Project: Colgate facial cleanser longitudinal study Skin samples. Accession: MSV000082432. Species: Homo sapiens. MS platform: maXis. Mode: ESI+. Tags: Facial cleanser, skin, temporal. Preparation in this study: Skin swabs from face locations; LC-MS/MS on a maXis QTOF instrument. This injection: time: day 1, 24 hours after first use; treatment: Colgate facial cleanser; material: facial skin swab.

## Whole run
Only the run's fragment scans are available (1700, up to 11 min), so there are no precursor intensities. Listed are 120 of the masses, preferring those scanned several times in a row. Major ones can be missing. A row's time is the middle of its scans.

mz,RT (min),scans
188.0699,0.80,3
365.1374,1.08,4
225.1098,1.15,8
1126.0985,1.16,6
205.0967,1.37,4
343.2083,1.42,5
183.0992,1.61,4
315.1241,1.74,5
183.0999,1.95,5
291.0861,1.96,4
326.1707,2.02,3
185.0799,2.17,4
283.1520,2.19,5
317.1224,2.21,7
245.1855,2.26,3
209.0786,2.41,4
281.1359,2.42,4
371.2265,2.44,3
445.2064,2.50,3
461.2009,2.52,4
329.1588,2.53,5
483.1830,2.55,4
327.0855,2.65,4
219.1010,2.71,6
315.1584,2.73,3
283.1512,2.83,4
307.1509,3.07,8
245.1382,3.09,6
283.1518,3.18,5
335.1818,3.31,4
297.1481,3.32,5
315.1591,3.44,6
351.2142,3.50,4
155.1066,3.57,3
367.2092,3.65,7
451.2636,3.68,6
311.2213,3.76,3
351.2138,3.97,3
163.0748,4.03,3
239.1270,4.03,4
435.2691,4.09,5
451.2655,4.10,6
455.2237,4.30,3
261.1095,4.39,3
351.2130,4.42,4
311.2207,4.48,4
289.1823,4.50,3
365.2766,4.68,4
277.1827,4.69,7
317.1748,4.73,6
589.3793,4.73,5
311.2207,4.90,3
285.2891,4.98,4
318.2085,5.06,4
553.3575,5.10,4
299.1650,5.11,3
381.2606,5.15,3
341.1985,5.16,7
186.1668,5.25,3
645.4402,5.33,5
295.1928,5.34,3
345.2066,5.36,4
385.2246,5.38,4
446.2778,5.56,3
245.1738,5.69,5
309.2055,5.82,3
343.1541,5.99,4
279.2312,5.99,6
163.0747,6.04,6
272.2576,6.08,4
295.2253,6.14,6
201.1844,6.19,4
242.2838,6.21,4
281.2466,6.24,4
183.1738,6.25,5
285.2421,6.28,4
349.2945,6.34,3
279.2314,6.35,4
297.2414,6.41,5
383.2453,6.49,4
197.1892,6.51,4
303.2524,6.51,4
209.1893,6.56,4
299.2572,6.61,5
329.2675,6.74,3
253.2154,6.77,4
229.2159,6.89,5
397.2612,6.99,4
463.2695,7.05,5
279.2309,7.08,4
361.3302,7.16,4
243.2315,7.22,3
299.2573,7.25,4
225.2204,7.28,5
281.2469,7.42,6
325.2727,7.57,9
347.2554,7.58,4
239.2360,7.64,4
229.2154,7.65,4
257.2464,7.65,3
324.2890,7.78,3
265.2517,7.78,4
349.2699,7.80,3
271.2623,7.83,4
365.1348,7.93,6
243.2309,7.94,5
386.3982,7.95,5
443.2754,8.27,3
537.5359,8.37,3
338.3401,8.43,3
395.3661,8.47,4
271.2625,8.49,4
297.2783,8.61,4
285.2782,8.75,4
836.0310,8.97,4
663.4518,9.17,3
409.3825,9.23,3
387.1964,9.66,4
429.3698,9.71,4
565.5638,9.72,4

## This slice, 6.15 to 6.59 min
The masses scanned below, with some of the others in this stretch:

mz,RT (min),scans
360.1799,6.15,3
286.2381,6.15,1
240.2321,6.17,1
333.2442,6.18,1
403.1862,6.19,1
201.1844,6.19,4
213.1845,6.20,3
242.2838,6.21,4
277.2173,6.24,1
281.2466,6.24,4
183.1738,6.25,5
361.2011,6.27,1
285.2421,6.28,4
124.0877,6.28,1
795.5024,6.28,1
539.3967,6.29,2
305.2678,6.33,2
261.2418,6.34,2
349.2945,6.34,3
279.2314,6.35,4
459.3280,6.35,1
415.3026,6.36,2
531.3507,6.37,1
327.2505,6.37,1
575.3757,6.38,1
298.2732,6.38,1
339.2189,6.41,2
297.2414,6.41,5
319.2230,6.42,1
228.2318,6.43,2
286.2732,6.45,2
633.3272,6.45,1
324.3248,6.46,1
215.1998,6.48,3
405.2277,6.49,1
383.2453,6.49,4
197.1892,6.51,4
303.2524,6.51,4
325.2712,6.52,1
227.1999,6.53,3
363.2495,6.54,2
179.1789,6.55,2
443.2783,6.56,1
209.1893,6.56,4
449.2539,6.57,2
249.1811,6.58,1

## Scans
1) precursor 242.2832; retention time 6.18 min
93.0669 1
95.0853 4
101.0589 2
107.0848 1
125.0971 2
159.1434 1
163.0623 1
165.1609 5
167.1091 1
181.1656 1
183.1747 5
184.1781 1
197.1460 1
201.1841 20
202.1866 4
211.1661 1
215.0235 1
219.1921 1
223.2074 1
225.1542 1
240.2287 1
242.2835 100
Ion formula probably C16H36N+. A better scan would help confirm this.

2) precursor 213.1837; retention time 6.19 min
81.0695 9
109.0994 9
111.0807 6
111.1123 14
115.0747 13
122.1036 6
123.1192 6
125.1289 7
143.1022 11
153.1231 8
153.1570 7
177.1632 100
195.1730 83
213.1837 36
Ion C13H25O2+, likely [M+H]+ of C13H24O2; structure open. Likely class: Lactones.
Peak assignments:
- 81.0695 C6H9+
- 111.0807 C7H11O+
- 115.0747 C6H11O2+ (loss of C7H14)
- 177.1632 C13H21+ (loss of 2 H2O)
- 195.1730 C13H23O+ (loss of H2O)
- 213.1837 C13H25O2+ precursor
Candidates for C13H24O2 [M+H]+, with the chance of each:
- delta-Tridecalactone, CCCCCCCCC1CCCC(=O)O1: 0.06
- 8-hexyloxocan-2-one, CCCCCCC1CCCCCC(=O)O1: 0.05
- 5-nonyloxolan-2-one, CCCCCCCCCC1CCC(=O)O1: 0.04
- 6-hexyl-5,5-dimethyloxan-2-one, CCCCCCC1OC(=O)CCC1(C)C: 0.03
- something else: 0.82

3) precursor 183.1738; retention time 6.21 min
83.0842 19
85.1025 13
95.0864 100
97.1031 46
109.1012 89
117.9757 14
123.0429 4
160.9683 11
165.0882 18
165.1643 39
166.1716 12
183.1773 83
Losses from the precursor: H2O to 165.1643. Small ions: 165.1643 C12H21+, 109.1012 C8H13+, 95.0864 C7H11+, 83.0842 C6H11+. Formula: undetermined. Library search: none.

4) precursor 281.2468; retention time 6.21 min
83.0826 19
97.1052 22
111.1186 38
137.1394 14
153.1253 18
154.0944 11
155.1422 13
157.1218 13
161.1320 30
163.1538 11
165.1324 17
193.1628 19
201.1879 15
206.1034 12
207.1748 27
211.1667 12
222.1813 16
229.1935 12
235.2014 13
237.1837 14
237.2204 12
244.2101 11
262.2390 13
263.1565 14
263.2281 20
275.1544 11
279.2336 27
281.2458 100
Ion formula probably C18H33O2+. Some main peaks are unassigned, so the spectrum may be mixed.

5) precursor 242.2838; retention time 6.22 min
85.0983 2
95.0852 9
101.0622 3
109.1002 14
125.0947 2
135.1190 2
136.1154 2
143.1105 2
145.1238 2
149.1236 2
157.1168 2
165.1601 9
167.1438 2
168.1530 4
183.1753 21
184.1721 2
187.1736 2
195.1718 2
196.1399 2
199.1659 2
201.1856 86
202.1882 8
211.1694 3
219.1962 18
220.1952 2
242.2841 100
Ion formula probably C16H36N+. A better scan would help confirm this. Some main peaks are unassigned, so the spectrum may be mixed.

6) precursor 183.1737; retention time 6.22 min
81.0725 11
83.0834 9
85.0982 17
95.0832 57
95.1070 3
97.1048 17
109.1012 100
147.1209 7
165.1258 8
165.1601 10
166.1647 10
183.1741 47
The ion is C12H23O+. A better scan would help confirm this.

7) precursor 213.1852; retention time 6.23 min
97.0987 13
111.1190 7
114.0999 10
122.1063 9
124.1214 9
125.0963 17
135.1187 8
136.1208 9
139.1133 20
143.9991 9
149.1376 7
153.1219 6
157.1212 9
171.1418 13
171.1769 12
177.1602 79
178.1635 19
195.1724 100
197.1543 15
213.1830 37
Tentatively delta-Tridecalactone, CCCCCCCCC1CCCC(=O)O1 or a related isomer (C13H24O2, [M+H]+).

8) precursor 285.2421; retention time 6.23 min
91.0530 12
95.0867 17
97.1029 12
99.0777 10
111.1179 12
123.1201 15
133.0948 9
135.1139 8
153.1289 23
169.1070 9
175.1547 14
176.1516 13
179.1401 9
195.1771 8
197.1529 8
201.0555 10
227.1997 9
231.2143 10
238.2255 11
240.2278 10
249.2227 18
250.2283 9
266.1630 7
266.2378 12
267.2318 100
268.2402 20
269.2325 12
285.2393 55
Ion C17H33O3+, likely [M+H]+ of C17H32O3; structure open.
Peak assignments:
- 91.0530 C7H7+
- 95.0867 C7H11+
- 111.1179 C8H15+
- 197.1529 C12H21O2+ (loss of C5H12O)
- 227.1997 C14H27O2+ (loss of C3H6O)
- 249.2227 C17H29O+ (loss of 2 H2O)
- 267.2318 C17H31O2+ (loss of H2O)
- 285.2393 C17H33O3+ precursor

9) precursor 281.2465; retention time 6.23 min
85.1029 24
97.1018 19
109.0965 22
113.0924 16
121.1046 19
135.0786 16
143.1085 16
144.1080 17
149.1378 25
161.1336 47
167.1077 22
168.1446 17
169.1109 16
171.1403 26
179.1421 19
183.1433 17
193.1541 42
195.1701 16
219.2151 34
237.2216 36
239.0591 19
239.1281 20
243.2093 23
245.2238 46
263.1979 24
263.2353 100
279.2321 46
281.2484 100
The ion is C18H33O2+. Some main peaks are unassigned, so the spectrum may be mixed.

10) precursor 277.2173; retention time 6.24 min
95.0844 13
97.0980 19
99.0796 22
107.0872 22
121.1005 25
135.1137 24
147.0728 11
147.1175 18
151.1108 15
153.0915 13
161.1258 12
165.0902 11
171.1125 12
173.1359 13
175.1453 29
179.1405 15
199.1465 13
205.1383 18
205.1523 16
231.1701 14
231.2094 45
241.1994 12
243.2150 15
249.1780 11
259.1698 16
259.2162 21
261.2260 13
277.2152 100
Ion formula probably C18H29O2+.

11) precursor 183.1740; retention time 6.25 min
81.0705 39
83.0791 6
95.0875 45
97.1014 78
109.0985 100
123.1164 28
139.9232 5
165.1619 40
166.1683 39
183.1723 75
Small ions: 123.1164 C9H15+, 97.1014 C7H13+, 81.0705 C6H9+. Formula: undetermined. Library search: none.

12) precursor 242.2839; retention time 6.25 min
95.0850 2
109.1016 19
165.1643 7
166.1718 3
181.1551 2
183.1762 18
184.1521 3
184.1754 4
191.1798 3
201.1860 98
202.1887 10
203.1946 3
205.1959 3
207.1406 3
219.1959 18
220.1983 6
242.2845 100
Ion formula probably C16H36N+. A better scan would help confirm this. Some main peaks are unassigned, so the spectrum may be mixed.

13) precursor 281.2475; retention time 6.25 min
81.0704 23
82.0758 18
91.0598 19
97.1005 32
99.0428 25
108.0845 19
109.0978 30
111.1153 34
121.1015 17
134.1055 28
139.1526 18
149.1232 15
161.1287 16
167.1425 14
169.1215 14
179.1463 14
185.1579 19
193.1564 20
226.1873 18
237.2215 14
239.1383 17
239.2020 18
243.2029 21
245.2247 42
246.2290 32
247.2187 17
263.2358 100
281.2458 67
The ion is C18H33O2+.

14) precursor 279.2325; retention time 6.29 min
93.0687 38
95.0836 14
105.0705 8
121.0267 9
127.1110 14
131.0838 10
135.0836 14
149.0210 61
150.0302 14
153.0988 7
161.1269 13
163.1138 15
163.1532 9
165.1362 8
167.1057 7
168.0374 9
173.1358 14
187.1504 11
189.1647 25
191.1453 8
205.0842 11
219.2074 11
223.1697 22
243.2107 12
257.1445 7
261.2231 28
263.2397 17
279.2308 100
Ion formula probably C18H31O2+.

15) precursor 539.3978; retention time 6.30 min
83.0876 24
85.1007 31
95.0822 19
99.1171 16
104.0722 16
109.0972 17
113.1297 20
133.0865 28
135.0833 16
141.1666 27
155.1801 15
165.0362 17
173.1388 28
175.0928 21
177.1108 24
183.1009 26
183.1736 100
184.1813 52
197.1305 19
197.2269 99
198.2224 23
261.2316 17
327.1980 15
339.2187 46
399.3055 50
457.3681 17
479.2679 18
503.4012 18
Small ions: 155.1801 C11H23+, 99.1171 C7H15+, 85.1007 C6H13+. Formula: undetermined. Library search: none.

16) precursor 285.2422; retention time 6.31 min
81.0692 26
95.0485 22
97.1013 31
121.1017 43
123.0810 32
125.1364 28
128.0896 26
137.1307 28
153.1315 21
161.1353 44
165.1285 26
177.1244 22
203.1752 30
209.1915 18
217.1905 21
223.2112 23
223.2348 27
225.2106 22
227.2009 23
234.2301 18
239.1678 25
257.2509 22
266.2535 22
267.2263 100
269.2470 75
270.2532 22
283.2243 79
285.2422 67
Ion formula probably C17H33O3+. Some main peaks are unassigned, so the spectrum may be mixed.

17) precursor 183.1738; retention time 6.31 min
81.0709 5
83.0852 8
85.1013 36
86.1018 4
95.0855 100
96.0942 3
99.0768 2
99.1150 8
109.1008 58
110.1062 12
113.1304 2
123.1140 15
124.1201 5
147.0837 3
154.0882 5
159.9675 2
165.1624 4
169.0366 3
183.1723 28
Tentatively Dodecanoic acid, CCCCCCCCCCCC(=O)O or a related isomer (C12H24O2, [M+H-H2O]+).
Peak assignments:
- 81.0709 C6H9+
- 83.0852 C6H11+
- 85.1013 C6H13+ (loss of C6H10O)
- 95.0855 C7H11+ (loss of C5H12O)
- 109.1008 C8H13+ (loss of C4H10O)
- 165.1624 C12H21+ (loss of H2O)
- 183.1723 C12H23O+ precursor

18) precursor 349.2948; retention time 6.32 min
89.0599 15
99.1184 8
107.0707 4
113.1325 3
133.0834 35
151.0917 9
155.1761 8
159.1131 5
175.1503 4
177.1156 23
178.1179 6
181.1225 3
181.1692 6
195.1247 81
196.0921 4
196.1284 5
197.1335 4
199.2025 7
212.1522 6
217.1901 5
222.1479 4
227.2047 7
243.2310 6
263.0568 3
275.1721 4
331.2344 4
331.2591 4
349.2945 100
The ion is C19H41O5+. A better scan would help confirm this. Some main peaks are unassigned, so the spectrum may be mixed.

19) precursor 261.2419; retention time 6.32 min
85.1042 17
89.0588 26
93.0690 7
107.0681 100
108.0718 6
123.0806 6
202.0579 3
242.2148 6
The ion is C15H33O3+. A better scan would help confirm this. Some main peaks are unassigned, so the spectrum may be mixed.

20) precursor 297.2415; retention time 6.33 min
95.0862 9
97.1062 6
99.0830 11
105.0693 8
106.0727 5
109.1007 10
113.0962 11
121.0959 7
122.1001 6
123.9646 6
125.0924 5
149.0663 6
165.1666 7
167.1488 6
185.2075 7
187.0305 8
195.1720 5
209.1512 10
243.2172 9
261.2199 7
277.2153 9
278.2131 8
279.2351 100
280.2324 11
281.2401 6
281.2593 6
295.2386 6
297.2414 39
The ion is C18H33O3+.

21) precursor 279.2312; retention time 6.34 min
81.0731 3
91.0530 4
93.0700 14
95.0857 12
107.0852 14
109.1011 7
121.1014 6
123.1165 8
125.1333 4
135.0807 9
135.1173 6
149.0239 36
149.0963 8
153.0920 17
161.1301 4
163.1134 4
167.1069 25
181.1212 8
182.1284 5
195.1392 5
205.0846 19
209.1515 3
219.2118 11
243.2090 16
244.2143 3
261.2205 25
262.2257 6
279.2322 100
The ion is C18H31O2+.
Peak assignments:
- 91.0530 C7H7+
- 93.0700 C7H9+
- 95.0857 C7H11+
- 107.0852 C8H11+
- 109.1011 C8H13+
- 121.1014 C9H13+
- 123.1165 C9H15+
- 125.1333 C9H17+
- 135.0807 C9H11O+
- 135.1173 C10H15+
- 149.0963 C10H13O+
- 153.0920 C9H13O2+
- 167.1069 C10H15O2+
- 181.1212 C11H17O2+ (loss of C7H14)
- 195.1392 C12H19O2+ (loss of C6H12)
- 219.2118 C16H27+ (loss of C2H4O2)
- 243.2090 C18H27+ (loss of 2 H2O)
- 261.2205 C18H29O+ (loss of H2O)
- 279.2322 C18H31O2+ precursor

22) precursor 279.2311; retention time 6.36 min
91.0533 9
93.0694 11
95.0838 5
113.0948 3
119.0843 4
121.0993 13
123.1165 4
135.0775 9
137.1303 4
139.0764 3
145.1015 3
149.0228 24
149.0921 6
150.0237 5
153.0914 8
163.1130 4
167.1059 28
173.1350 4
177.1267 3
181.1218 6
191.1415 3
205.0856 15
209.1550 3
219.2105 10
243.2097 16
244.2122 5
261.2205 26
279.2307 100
The ion is C18H31O2+. Likely class: Fatty Acyls.
Peak assignments:
- 91.0533 C7H7+
- 93.0694 C7H9+
- 113.0948 C7H13O+
- 119.0843 C9H11+
- 123.1165 C9H15+
- 139.0764 C8H11O2+
- 145.1015 C11H13+
- 153.0914 C9H13O2+
- 167.1059 C10H15O2+
- 177.1267 C12H17O+
- 181.1218 C11H17O2+ (loss of C7H14)
- 191.1415 C13H19O+ (loss of C5H12O)
- 209.1550 C13H21O2+ (loss of C5H10)
- 219.2105 C16H27+ (loss of C2H4O2)
- 243.2097 C18H27+ (loss of 2 H2O)
- 261.2205 C18H29O+ (loss of H2O)
- 279.2307 C18H31O2+ precursor

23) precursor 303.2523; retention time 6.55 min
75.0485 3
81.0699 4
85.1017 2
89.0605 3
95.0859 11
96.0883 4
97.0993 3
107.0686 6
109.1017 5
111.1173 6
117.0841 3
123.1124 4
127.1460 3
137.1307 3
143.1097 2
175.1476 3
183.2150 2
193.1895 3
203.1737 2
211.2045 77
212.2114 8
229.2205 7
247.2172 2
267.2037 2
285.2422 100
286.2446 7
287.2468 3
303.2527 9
Tentative: MG 14:0 (C17H34O4, [M+H]+). Compound class: monoacylglycerol.
Peak assignments:
- 81.0699 C6H9+
- 85.1017 C6H13+
- 95.0859 C7H11+
- 109.1017 C8H13+
- 111.1173 C8H15+
- 211.2045 C14H27O+ (loss of C3H8O3)
- 285.2422 C17H33O3+ (loss of H2O)
- 303.2527 C17H35O4+ precursor

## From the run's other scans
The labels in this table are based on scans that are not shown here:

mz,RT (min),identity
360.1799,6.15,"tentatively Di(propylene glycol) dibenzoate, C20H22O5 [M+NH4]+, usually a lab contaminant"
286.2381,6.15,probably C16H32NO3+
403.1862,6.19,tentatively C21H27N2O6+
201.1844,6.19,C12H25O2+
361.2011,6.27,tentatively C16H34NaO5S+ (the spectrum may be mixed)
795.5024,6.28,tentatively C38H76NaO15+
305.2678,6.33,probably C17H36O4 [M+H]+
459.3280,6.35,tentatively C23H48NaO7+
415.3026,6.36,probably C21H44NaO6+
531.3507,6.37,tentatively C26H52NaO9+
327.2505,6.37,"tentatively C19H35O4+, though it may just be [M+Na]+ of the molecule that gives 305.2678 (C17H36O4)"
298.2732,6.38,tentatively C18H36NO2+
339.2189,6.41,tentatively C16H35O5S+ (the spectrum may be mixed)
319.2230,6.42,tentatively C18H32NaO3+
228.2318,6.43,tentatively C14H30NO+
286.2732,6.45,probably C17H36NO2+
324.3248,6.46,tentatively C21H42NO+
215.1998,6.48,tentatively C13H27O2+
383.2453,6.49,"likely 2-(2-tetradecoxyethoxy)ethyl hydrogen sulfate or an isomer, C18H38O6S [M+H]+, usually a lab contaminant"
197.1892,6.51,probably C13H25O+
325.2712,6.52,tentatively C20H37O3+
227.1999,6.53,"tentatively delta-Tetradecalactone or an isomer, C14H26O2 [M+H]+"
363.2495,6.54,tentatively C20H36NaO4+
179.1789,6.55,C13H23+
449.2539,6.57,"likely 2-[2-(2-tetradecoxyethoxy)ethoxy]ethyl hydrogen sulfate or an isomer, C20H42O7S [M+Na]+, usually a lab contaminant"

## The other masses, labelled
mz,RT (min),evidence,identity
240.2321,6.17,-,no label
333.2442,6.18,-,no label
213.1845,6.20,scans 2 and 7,"tentatively delta-Tridecalactone or an isomer, C13H24O2 [M+H]+"
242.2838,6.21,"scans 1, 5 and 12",tentatively C16H36N+
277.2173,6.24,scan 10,tentatively C18H29O2+
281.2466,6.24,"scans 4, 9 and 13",tentatively C18H33O2+ (the spectrum may be mixed)
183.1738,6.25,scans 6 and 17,"tentatively Dodecanoic acid or an isomer, C12H24O2 [M+H-H2O]+"
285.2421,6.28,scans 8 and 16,probably C17H32O3 [M+H]+
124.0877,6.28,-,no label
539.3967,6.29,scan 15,no label
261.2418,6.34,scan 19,probably C15H33O3+ (the spectrum may be mixed)
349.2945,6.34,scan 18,probably C19H41O5+ (the spectrum may be mixed)
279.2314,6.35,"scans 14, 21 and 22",tentatively C18H31O2+
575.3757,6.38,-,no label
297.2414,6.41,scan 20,probably C18H33O3+
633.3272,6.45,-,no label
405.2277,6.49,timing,"probably [M+Na]+ of the molecule that gives 383.2453 (C18H38O6S), usually a lab contaminant"
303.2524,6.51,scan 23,"tentatively MG 14:0 or an isomer, C17H34O4 [M+H]+"
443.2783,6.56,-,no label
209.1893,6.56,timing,probably [M+H-H2O]+ of the molecule that gives 227.1999 (tentatively delta-Tetradecalactone or an isomer)
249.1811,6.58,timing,probably [M+Na]+ of the molecule that gives 227.1999 (tentatively delta-Tetradecalactone or an isomer)

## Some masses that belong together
- At 6.49 min, 2 masses probably come from one molecule, likely 2-(2-tetradecoxyethoxy)ethyl hydrogen sulfate or an isomer (C18H38O6S), usually a lab contaminant: 383.2453 [M+H]+ and 405.2277 [M+Na]+.
- At 6.53 min, 3 masses probably come from one molecule, tentatively delta-Tetradecalactone or an isomer (C14H26O2): 227.1999 [M+H]+, 249.1811 [M+Na]+ and 209.1893 [M+H-H2O]+.